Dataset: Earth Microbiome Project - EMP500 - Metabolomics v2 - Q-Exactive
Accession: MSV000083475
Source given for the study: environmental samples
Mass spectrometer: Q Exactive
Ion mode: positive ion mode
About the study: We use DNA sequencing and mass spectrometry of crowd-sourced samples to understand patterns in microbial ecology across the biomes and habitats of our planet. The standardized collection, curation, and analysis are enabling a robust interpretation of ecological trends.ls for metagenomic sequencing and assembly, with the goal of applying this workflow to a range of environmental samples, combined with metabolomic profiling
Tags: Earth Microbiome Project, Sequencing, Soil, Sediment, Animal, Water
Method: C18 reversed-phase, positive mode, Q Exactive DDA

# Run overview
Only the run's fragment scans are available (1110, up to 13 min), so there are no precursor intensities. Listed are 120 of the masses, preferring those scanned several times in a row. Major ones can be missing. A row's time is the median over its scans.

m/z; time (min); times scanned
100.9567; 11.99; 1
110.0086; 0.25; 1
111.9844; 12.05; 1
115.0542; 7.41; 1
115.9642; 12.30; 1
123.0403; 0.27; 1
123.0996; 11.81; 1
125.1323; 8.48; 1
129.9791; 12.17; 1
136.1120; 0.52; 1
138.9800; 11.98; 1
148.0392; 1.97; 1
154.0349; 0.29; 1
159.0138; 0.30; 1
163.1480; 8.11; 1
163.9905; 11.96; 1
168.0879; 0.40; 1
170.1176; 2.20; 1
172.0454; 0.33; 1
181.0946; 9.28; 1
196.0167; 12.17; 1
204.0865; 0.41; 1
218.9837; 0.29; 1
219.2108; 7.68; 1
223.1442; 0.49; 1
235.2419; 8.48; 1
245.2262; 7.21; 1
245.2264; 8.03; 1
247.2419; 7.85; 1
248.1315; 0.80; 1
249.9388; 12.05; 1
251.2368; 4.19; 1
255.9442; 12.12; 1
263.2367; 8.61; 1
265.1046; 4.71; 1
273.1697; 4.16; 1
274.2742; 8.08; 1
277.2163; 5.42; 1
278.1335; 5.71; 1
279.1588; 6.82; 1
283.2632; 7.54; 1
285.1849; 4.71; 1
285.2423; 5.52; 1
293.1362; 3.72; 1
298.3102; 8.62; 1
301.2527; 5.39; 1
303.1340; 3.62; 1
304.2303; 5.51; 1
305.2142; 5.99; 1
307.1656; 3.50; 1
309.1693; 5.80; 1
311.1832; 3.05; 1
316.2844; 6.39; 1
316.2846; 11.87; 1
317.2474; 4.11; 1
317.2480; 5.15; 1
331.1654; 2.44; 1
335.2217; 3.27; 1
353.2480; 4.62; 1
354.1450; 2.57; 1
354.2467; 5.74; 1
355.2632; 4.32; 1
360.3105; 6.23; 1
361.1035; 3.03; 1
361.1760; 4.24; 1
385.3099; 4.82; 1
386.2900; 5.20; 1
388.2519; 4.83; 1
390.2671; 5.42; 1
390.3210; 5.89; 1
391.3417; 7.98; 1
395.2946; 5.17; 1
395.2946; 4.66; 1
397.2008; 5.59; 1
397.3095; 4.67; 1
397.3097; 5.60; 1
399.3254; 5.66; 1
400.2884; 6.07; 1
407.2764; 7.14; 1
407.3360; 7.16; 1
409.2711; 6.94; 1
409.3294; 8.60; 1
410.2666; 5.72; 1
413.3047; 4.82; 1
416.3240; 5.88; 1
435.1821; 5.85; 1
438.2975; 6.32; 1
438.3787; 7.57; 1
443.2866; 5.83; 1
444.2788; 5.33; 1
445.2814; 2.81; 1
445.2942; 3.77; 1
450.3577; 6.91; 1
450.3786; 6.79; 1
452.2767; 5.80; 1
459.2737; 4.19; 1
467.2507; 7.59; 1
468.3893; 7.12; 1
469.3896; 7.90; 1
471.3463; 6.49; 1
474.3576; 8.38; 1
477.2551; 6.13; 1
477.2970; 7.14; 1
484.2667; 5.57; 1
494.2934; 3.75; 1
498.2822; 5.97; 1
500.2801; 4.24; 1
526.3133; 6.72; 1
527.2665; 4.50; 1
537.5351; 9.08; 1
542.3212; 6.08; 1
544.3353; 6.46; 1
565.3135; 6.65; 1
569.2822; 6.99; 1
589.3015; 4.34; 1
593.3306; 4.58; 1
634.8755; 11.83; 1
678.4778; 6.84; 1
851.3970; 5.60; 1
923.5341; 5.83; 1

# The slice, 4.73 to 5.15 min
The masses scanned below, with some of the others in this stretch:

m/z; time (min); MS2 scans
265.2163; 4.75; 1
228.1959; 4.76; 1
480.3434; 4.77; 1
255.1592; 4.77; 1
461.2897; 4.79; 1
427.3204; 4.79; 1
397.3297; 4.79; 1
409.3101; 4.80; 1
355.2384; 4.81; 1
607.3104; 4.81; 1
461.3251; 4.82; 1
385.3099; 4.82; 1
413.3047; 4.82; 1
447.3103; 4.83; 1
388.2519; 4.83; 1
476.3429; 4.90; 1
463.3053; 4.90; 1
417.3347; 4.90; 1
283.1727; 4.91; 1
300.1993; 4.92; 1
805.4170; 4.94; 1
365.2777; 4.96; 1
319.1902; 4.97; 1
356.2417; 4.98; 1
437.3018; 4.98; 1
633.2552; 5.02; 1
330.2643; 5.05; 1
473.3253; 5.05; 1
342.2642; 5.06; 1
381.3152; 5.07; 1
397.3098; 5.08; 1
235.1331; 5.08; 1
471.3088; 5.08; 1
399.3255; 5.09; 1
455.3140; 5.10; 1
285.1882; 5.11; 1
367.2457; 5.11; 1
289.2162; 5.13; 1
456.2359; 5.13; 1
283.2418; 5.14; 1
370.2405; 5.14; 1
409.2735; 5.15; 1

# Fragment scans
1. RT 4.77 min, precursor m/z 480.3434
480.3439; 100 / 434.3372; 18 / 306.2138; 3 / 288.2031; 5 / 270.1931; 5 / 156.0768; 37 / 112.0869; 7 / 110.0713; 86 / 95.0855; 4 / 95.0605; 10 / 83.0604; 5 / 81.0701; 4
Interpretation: Likely formula C26H45N3O5 ([M+H]+, ion C26H46N3O5+). (p = 0.96). Likely class: Carboxylic acids and derivatives.
Annotated peaks:
  81.0701 = C6H9+
  83.0604 = C4H7N2+
  95.0605 = C5H7N2+
  95.0855 = C7H11+
  110.0713 = C5H8N3+
  112.0869 = C5H10N3+
  156.0768 = C6H10N3O2+
  434.3372 = C25H44N3O3+ loss of CH2O2
  480.3439 = C26H46N3O5+ precursor
Candidates for C26H45N3O5 [M+H]+, with the chance of each:
  O=C(O)CCCCCCCCCCCCCCCCCCC(=O)NC(Cc1cnc[nH]1)C(=O)O (in silico), p=23%
  not listed, p=77%

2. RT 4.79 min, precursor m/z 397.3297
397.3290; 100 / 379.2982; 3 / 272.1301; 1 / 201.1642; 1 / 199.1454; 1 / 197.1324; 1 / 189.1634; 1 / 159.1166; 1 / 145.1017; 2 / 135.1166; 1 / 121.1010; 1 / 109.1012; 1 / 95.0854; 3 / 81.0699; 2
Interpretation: Best ion formula, uncertain: C24H45O4+. This scan alone may not settle the call. (p = 0.53).
Annotated peaks:
  81.0699 = C6H9+
  95.0854 = C7H11+
  109.1012 = C8H13+
  121.1010 = C9H13+
  135.1166 = C10H15+
  145.1017 = C11H13+
  159.1166 = C12H15+
  189.1634 = C14H21+
  197.1324 = C15H17+
  201.1642 = C15H21+
  397.3290 = C24H45O4+ precursor
Candidates for C24H44O4 [M+H]+, with the chance of each:
  butyl (Z,12R)-12-acetyloxyoctadec-9-enoate, CCCCCCC(CC=CCCCCCCCC(=O)OCCCC)OC(C)=O, p=7%
  2,2-bis(hydroxymethyl)butyl (9E,12E)-octadeca-9,12-dienoate, CCCCCC=CCC=CCCCCCCCC(=O)OCC(CC)(CO)CO, p=6%
  not listed, p=87%

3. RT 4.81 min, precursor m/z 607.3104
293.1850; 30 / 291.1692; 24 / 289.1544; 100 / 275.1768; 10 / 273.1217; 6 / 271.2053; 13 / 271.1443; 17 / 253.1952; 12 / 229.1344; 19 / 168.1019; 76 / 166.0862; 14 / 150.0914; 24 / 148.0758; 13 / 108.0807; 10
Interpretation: Likely formula C33H42N4O7 ([M+H]+, ion C33H43N4O7+). (p = 0.75). Likely class: Tetrapyrroles and derivatives.
Annotated peaks:
  108.0807 = C7H10N+
  148.0758 = C9H10NO+
  150.0914 = C9H12NO+
  166.0862 = C9H12NO2+
  168.1019 = C9H14NO2+
  229.1344 = C14H17N2O+
  253.1952 = C19H25+
  271.1443 = C16H19N2O2+
  271.2053 = C19H27O+
  289.1544 = C16H21N2O3+
  293.1850 = C16H25N2O3+
Candidates for C33H42N4O7 [M+H]+, with the chance of each:
  CC=C1C(=O)NC(Cc2[nH]c(Cc3[nH]c(C=C4NC(=O)C(C)C4CC)c(C)c3CCC(=O)O)c(CCC(=O)O)c2C)C1=CO, p=9%
  C=CC1=C(C)C(Cc2[nH]c(Cc3[nH]c(CC4NC(=O)C(C)=C4C(C)O)c(C)c3CCC(=O)O)c(CCC(=O)O)c2C)NC1=O (in silico), p=4%
  C=CC1=C(C)C(Cc2[nH]c(Cc3[nH]c(CC4NC(=O)C(C)=C4CCO)c(C)c3CCC(=O)O)c(CCC(=O)O)c2C)NC1=O (in silico), p=3%
  not listed, p=84%

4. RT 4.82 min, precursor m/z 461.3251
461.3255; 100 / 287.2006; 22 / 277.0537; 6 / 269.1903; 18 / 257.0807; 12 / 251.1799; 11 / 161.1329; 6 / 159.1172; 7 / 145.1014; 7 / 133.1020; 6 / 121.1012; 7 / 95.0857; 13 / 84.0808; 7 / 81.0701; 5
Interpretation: Low-mass fragments fit 161.1329 C12H17+, 159.1172 C12H15+, 145.1014 C11H13+, 121.1012 C9H13+, 95.0857 C7H11+, 84.0808 C5H10N+, 81.0701 C6H9+. No confident formula. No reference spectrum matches.

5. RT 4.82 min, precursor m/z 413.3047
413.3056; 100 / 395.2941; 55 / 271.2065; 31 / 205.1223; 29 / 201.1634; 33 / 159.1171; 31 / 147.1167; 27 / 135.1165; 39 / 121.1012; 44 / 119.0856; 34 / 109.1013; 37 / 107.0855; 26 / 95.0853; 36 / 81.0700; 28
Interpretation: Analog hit: Obeticholic acid | CCC1C(O)C2C3CCC(C(C)CCC(=O)O)C3(C)CCC2C2(C)CCC(O)CC12 | [M+H-2H2O]+ | delta +27.9949 | +CO. Ion formula C27H41O3+. Treat the relationship as a lead only.
Annotated peaks:
  81.0700 = C6H9+
  95.0853 = C7H11+
  107.0855 = C8H11+
  109.1013 = C8H13+
  119.0856 = C9H11+
  121.1012 = C9H13+
  135.1165 = C10H15+
  147.1167 = C11H15+
  159.1171 = C12H15+
  201.1634 = C15H21+
  205.1223 = C13H17O2+
  271.2065 = C19H27O+
  413.3056 = C27H41O3+ precursor

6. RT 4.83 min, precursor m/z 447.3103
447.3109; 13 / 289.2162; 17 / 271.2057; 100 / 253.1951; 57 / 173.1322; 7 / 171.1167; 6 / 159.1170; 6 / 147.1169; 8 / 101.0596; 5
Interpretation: Ion formula C27H43O5+; adduct and structure open. (p = 1.00). Likely class: Steroids and steroid derivatives.
Annotated peaks:
  101.0596 = C5H9O2+
  147.1169 = C11H15+
  159.1170 = C12H15+
  171.1167 = C13H15+
  173.1322 = C13H17+
  253.1951 = C19H25+
  271.2057 = C19H27O+
  289.2162 = C19H29O2+
  447.3109 = C27H43O5+ precursor

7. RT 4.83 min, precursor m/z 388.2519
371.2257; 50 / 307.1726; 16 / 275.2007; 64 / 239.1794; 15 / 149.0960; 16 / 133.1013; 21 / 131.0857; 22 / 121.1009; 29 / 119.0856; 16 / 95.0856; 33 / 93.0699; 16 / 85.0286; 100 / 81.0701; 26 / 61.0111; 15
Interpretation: Ion formula C20H38NO4S+; adduct and structure open. Another ion of the same compound would help confirm this. (p = 0.90).
Annotated peaks:
  61.0111 = C2H5S+
  81.0701 = C6H9+
  85.0286 = C4H5O2+
  93.0699 = C7H9+
  95.0856 = C7H11+
  119.0856 = C9H11+
  121.1009 = C9H13+
  131.0857 = C10H11+
  133.1013 = C10H13+
  149.0960 = C10H13O+
  239.1794 = C18H23+
  275.2007 = C18H27O2+
  307.1726 = C18H27O2S+
  371.2257 = C20H35O4S+ loss of NH3

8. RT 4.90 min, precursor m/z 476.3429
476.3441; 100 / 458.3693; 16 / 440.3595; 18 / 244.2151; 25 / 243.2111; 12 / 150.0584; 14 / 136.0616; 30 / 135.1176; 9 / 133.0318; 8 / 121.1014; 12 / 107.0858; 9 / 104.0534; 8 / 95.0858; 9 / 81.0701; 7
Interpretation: Low-mass fragments fit 136.0616 C5H6N5+, 121.1014 C9H13+, 107.0858 C8H11+, 95.0858 C7H11+, 81.0701 C6H9+. No confident formula. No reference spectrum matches.

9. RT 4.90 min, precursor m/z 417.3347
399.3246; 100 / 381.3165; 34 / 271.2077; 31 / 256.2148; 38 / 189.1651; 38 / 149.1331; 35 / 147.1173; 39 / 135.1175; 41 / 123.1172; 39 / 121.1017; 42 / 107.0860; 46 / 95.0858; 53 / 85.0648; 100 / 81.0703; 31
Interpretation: Best ion formula, uncertain: C27H45O3+. This scan alone may not settle the call. (p = 0.61).
Annotated peaks:
  81.0703 = C6H9+
  85.0648 = C5H9O+
  95.0858 = C7H11+
  107.0860 = C8H11+
  121.1017 = C9H13+
  123.1172 = C9H15+
  135.1175 = C10H15+
  147.1173 = C11H15+
  149.1331 = C11H17+
  399.3246 = C27H43O2+ loss of H2O
Candidates for C27H44O3 [M+H]+, with the chance of each:
  Secalciferol, C=C1CCC(O)CC1=CC=C1CCCC2(C)C1CCC2C(C)CCC(O)C(C)(C)O, p=11%
  C=C1CCC(O)CC1=CC=C1CCCC2(C)C1CCC2C(C)CCCC(C)(O)CO, p=4%
  Calcitriol, C=C1C(=CC=C2CCCC3(C)C2CCC3C(C)CCCC(C)(C)O)CC(O)CC1O, p=3%
  not listed, p=82%

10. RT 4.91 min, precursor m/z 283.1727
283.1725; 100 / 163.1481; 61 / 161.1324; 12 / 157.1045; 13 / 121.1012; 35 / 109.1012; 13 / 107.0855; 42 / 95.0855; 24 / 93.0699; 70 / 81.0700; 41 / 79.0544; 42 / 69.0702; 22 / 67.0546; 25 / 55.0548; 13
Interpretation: Ion formula C16H27O2S+; adduct and structure open. Another ion of the same compound would help confirm this. (p = 0.91).
Annotated peaks:
  55.0548 = C4H7+
  67.0546 = C5H7+
  69.0702 = C5H9+
  79.0544 = C6H7+
  81.0700 = C6H9+
  93.0699 = C7H9+
  95.0855 = C7H11+
  107.0855 = C8H11+
  109.1012 = C8H13+
  121.1012 = C9H13+
  157.1045 = C9H17S+
  161.1324 = C12H17+
  163.1481 = C12H19+
  283.1725 = C16H27O2S+ precursor

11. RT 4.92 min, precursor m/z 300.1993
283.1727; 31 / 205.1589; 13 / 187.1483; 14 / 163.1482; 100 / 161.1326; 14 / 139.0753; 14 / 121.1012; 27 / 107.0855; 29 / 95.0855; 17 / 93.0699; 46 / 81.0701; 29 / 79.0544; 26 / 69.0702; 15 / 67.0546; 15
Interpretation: Ion formula C16H30NO2S+; adduct and structure open. (p = 0.93).
Annotated peaks:
  67.0546 = C5H7+
  69.0702 = C5H9+
  79.0544 = C6H7+
  81.0701 = C6H9+
  93.0699 = C7H9+
  95.0855 = C7H11+
  107.0855 = C8H11+
  121.1012 = C9H13+
  139.0753 = C8H11O2+
  161.1326 = C12H17+
  163.1482 = C12H19+
  187.1483 = C14H19+
  205.1589 = C14H21O+
  283.1727 = C16H27O2S+ loss of NH3

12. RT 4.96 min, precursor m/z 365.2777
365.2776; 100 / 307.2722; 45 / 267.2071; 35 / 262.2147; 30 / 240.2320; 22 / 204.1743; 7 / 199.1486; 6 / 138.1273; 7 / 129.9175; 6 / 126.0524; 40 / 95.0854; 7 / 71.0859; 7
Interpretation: Likely Lauramidopropyl betaine, CCCCCCCCCCCC(=O)NCCC[N+](C)(C)CC(=O)[O-] or a close isomer (C19H38N2O3, [M+Na]+). This scan alone may not settle the call. (p = 0.85).
Annotated peaks:
  71.0859 = C5H11+
  95.0854 = C7H11+
  126.0524 = C4H9NNaO2+
  138.1273 = C9H16N+
  199.1486 = C15H19+
  240.2320 = C15H30NO+
  262.2147 = C15H29NNaO+
  267.2071 = C15H27N2O2+
  307.2722 = C17H36N2NaO+ loss of C2H2O2
  365.2776 = C19H38N2NaO3+ precursor

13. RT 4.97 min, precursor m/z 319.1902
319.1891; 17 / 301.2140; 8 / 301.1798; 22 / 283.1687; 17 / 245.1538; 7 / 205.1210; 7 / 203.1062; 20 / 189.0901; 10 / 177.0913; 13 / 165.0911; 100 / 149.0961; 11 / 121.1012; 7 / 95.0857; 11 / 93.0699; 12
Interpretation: Ion formula C19H27O4+; adduct and structure open. (p = 1.00).
Annotated peaks:
  93.0699 = C7H9+
  95.0857 = C7H11+
  121.1012 = C9H13+
  149.0961 = C10H13O+
  165.0911 = C10H13O2+
  177.0913 = C11H13O2+
  189.0901 = C12H13O2+
  203.1062 = C13H15O2+
  245.1538 = C16H21O2+ loss of C3H6O2
  283.1687 = C19H23O2+ loss of 2 H2O
  301.1798 = C19H25O3+ loss of H2O
  319.1891 = C19H27O4+ precursor

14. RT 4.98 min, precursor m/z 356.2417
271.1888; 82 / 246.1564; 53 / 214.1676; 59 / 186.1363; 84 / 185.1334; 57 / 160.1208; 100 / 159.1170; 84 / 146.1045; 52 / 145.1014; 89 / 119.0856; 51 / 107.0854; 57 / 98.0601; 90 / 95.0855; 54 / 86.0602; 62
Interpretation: Low-mass fragments fit 159.1170 C12H15+, 145.1014 C11H13+, 119.0856 C9H11+, 107.0854 C8H11+, 98.0601 C5H8NO+, 95.0855 C7H11+, 86.0602 C4H8NO+. No confident formula. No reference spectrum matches.

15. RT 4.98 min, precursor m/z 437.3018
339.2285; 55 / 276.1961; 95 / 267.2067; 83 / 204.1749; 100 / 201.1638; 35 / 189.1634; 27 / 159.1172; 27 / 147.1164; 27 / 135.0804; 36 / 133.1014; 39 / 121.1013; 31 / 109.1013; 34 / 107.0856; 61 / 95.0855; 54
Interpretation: Low-mass fragments fit 159.1172 C12H15+, 147.1164 C11H15+, 135.0804 C9H11O+, 133.1014 C10H13+, 121.1013 C9H13+, 109.1013 C8H13+, 107.0856 C8H11+, 95.0855 C7H11+. Ranked ion formulas (unconfirmed): C24H41N2O5+ 0.26. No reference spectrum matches.

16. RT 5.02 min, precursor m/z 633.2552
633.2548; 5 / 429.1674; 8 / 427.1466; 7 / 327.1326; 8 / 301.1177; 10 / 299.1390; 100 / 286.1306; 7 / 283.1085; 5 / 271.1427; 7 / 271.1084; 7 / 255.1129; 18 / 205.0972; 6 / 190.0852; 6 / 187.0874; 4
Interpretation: Best ion formula, uncertain: C33H37N4O9+. (p = 0.66).
Annotated peaks:
  187.0874 = C11H11N2O+
  205.0972 = C11H13N2O2+
  255.1129 = C15H15N2O2+
  271.1084 = C15H15N2O3+
  283.1085 = C16H15N2O3+
  299.1390 = C17H19N2O3+
  301.1177 = C16H17N2O4+
  427.1466 = C17H23N4O9+
  633.2548 = C33H37N4O9+ precursor

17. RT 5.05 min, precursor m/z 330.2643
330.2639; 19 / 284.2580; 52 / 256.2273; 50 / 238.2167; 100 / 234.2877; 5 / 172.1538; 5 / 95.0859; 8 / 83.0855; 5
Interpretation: Likely formula C18H35NO4 ([M+H]+, ion C18H36NO4+). (p = 0.75). Likely class: Carboxylic acids and derivatives.
Annotated peaks:
  83.0855 = C6H11+
  95.0859 = C7H11+
  238.2167 = C15H28NO+ loss of C3H8O3
  256.2273 = C15H30NO2+ loss of C3H6O2
  284.2580 = C17H34NO2+ loss of CH2O2
  330.2639 = C18H36NO4+ precursor
Candidates for C18H35NO4 [M+H]+, with the chance of each:
  CCCCCCCCCCCCNC(CCCC(=O)O)C(=O)O, p=11%
  not listed, p=89%

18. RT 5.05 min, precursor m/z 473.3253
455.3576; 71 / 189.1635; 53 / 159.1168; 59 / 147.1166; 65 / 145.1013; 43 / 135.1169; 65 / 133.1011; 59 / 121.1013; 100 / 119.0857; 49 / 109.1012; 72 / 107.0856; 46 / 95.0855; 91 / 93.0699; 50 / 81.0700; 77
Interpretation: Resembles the [M+H-H2O]+ spectrum of alisol A 24-acetate (CC(=O)OC(C(O)CC(C)C1=C2CC(O)C3C4(C)CCC(=O)C(C)(C)C4CCC3(C)C2(C)CC1)C(C)(C)O, m/z 515.3731); the precursor differs by -C3H6. That gives C29H45O5+. The scaffold is a hypothesis.
Annotated peaks:
  81.0700 = C6H9+
  93.0699 = C7H9+
  95.0855 = C7H11+
  107.0856 = C8H11+
  109.1012 = C8H13+
  119.0857 = C9H11+
  121.1013 = C9H13+
  133.1011 = C10H13+
  135.1169 = C10H15+
  145.1013 = C11H13+
  147.1166 = C11H15+
  159.1168 = C12H15+
  189.1635 = C14H21+

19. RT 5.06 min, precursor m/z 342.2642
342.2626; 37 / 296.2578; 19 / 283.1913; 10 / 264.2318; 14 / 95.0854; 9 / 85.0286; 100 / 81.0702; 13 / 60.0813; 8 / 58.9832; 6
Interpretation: Fragments are those of a acylcarnitine. Mass fits CAR 12:1, C19H35NO4, as [M+H]+.
Annotated peaks:
  60.0813 = C3H10N+
  81.0702 = C6H9+
  85.0286 = C4H5O2+
  95.0854 = C7H11+
  264.2318 = C17H30NO+ loss of C2H6O3
  283.1913 = C16H27O4+ loss of C3H9N
  296.2578 = C18H34NO2+ loss of CH2O2
  342.2626 = C19H36NO4+ precursor

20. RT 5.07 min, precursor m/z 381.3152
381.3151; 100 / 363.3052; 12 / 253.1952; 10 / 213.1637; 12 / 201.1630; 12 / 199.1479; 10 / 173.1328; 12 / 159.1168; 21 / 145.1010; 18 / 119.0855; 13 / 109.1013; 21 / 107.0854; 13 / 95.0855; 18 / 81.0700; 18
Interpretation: Ion formula C27H41O+; adduct and structure open. (p = 1.00).
Annotated peaks:
  81.0700 = C6H9+
  95.0855 = C7H11+
  107.0854 = C8H11+
  109.1013 = C8H13+
  119.0855 = C9H11+
  145.1010 = C11H13+
  159.1168 = C12H15+
  173.1328 = C13H17+
  199.1479 = C15H19+
  201.1630 = C15H21+
  213.1637 = C16H21+
  253.1952 = C19H25+
  363.3052 = C27H39+ loss of H2O
  381.3151 = C27H41O+ precursor

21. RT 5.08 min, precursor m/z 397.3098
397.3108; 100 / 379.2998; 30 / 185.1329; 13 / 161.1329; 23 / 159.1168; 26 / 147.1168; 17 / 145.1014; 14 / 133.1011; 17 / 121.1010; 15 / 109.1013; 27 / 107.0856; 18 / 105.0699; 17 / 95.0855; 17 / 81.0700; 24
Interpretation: Ion formula C27H41O2+; adduct and structure open. (p = 1.00). Likely class: Steroids and steroid derivatives.
Annotated peaks:
  81.0700 = C6H9+
  95.0855 = C7H11+
  105.0699 = C8H9+
  107.0856 = C8H11+
  109.1013 = C8H13+
  121.1010 = C9H13+
  133.1011 = C10H13+
  145.1014 = C11H13+
  147.1168 = C11H15+
  159.1168 = C12H15+
  161.1329 = C12H17+
  185.1329 = C14H17+
  379.2998 = C27H39O+ loss of H2O
  397.3108 = C27H41O2+ precursor

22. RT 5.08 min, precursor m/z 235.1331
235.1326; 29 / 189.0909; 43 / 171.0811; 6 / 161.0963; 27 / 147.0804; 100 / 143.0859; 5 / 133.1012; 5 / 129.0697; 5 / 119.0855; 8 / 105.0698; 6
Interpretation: Ion formula C14H19O3+; adduct and structure open. (p = 1.00).
Annotated peaks:
  105.0698 = C8H9+
  119.0855 = C9H11+
  129.0697 = C10H9+
  133.1012 = C10H13+
  143.0859 = C11H11+ loss of C3H8O3
  147.0804 = C10H11O+ loss of C4H8O2
  161.0963 = C11H13O+ loss of C3H6O2
  171.0811 = C12H11O+
  189.0909 = C12H13O2+ loss of C2H6O
  235.1326 = C14H19O3+ precursor
Candidates for C14H20O4 [M+H-H2O]+, with the chance of each:
  ethyl 7-(3-hydroxy-5-oxocyclopenten-1-yl)hept-5-enoate, CCOC(=O)CCCC=CCC1=CC(O)CC1=O, p=19%
  not listed, p=81%

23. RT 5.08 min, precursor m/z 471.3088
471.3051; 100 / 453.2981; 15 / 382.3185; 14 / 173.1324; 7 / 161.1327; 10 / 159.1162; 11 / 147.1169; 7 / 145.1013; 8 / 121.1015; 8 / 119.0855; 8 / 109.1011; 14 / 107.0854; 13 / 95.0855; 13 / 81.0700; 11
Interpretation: Precursor loses H2O to 453.2981. Low-mass fragments fit 173.1324 C13H17+, 161.1327 C12H17+, 147.1169 C11H15+, 145.1013 C11H13+, 121.1015 C9H13+, 119.0855 C9H11+, 109.1011 C8H13+, 107.0854 C8H11+, 95.0855 C7H11+, 81.0700 C6H9+. No confident formula. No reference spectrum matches.

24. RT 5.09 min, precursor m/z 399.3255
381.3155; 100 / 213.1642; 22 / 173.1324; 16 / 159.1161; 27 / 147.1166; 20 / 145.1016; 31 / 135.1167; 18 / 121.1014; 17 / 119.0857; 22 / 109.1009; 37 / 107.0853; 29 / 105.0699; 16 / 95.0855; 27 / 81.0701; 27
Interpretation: Ion formula C27H43O2+; adduct and structure open. (p = 1.00). Likely class: Steroids and steroid derivatives.
Annotated peaks:
  81.0701 = C6H9+
  95.0855 = C7H11+
  105.0699 = C8H9+
  107.0853 = C8H11+
  109.1009 = C8H13+
  119.0857 = C9H11+
  121.1014 = C9H13+
  135.1167 = C10H15+
  145.1016 = C11H13+
  147.1166 = C11H15+
  159.1161 = C12H15+
  173.1324 = C13H17+
  213.1642 = C16H21+
  381.3155 = C27H41O+ loss of H2O

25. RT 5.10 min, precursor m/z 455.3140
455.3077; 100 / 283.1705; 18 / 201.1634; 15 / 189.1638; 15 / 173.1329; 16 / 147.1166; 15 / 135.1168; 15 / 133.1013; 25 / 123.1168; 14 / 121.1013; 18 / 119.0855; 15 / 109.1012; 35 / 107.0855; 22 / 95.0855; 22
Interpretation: Low-mass fragments fit 173.1329 C13H17+, 147.1166 C11H15+, 135.1168 C10H15+, 133.1013 C10H13+, 123.1168 C9H15+, 121.1013 C9H13+, 119.0855 C9H11+, 109.1012 C8H13+, 107.0855 C8H11+, 95.0855 C7H11+. No confident formula. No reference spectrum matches.

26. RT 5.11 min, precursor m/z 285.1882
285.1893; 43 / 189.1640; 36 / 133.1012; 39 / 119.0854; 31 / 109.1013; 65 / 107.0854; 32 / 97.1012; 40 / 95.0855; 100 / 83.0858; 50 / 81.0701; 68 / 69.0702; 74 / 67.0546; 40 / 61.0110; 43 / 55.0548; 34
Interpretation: Low-mass fragments fit 109.1013 C8H13+, 107.0854 C8H11+, 97.1012 C7H13+, 95.0855 C7H11+, 83.0858 C6H11+, 81.0701 C6H9+, 69.0702 C5H9+, 67.0546 C5H7+. Ranked ion formulas (unconfirmed): C16H29O2S+ 0.31. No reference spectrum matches.

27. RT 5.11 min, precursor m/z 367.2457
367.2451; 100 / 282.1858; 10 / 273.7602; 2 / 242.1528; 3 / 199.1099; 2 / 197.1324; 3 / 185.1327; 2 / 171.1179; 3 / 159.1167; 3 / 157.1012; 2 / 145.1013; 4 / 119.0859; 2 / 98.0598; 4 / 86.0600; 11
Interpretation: Low-mass fragments fit 159.1167 C12H15+, 157.1012 C12H13+, 145.1013 C11H13+, 119.0859 C9H11+, 98.0598 C5H8NO+, 86.0600 C4H8NO+. No confident formula. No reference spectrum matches.

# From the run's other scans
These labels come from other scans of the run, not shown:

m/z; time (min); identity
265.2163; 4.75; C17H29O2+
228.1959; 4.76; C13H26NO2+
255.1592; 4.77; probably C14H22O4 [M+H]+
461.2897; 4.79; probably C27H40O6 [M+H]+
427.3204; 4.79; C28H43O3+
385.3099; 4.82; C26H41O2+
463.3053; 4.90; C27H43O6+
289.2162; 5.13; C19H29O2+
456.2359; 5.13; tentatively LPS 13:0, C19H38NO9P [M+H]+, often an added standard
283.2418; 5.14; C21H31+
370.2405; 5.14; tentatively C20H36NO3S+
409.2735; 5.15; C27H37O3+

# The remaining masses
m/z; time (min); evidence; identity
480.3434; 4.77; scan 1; probably C26H45N3O5 [M+H]+
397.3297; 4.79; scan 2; tentatively C24H45O4+
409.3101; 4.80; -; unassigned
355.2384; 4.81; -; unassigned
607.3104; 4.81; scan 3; probably C33H42N4O7 [M+H]+
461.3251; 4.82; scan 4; unassigned
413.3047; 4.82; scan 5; C27H41O3+
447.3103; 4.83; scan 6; C27H43O5+
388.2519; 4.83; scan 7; probably C20H38NO4S+
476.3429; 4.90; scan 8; unassigned
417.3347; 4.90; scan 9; tentatively C27H45O3+
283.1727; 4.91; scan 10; probably C16H27O2S+
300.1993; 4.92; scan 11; C16H30NO2S+
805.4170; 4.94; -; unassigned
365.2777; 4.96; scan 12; likely Lauramidopropyl betaine or an isomer, C19H38N2O3 [M+Na]+, usually a lab contaminant
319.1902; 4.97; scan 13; C19H27O4+
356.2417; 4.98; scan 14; unassigned
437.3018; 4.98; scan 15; unassigned
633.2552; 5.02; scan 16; tentatively C33H37N4O9+
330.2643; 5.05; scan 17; probably C18H35NO4 [M+H]+
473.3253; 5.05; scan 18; C29H45O5+
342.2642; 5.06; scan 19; CAR 12:1, C19H35NO4 [M+H]+
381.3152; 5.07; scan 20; C27H41O+
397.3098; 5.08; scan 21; C27H41O2+
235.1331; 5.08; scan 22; C14H19O3+
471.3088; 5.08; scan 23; unassigned
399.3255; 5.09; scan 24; C27H43O2+
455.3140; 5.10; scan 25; unassigned
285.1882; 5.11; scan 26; unassigned
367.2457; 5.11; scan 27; unassigned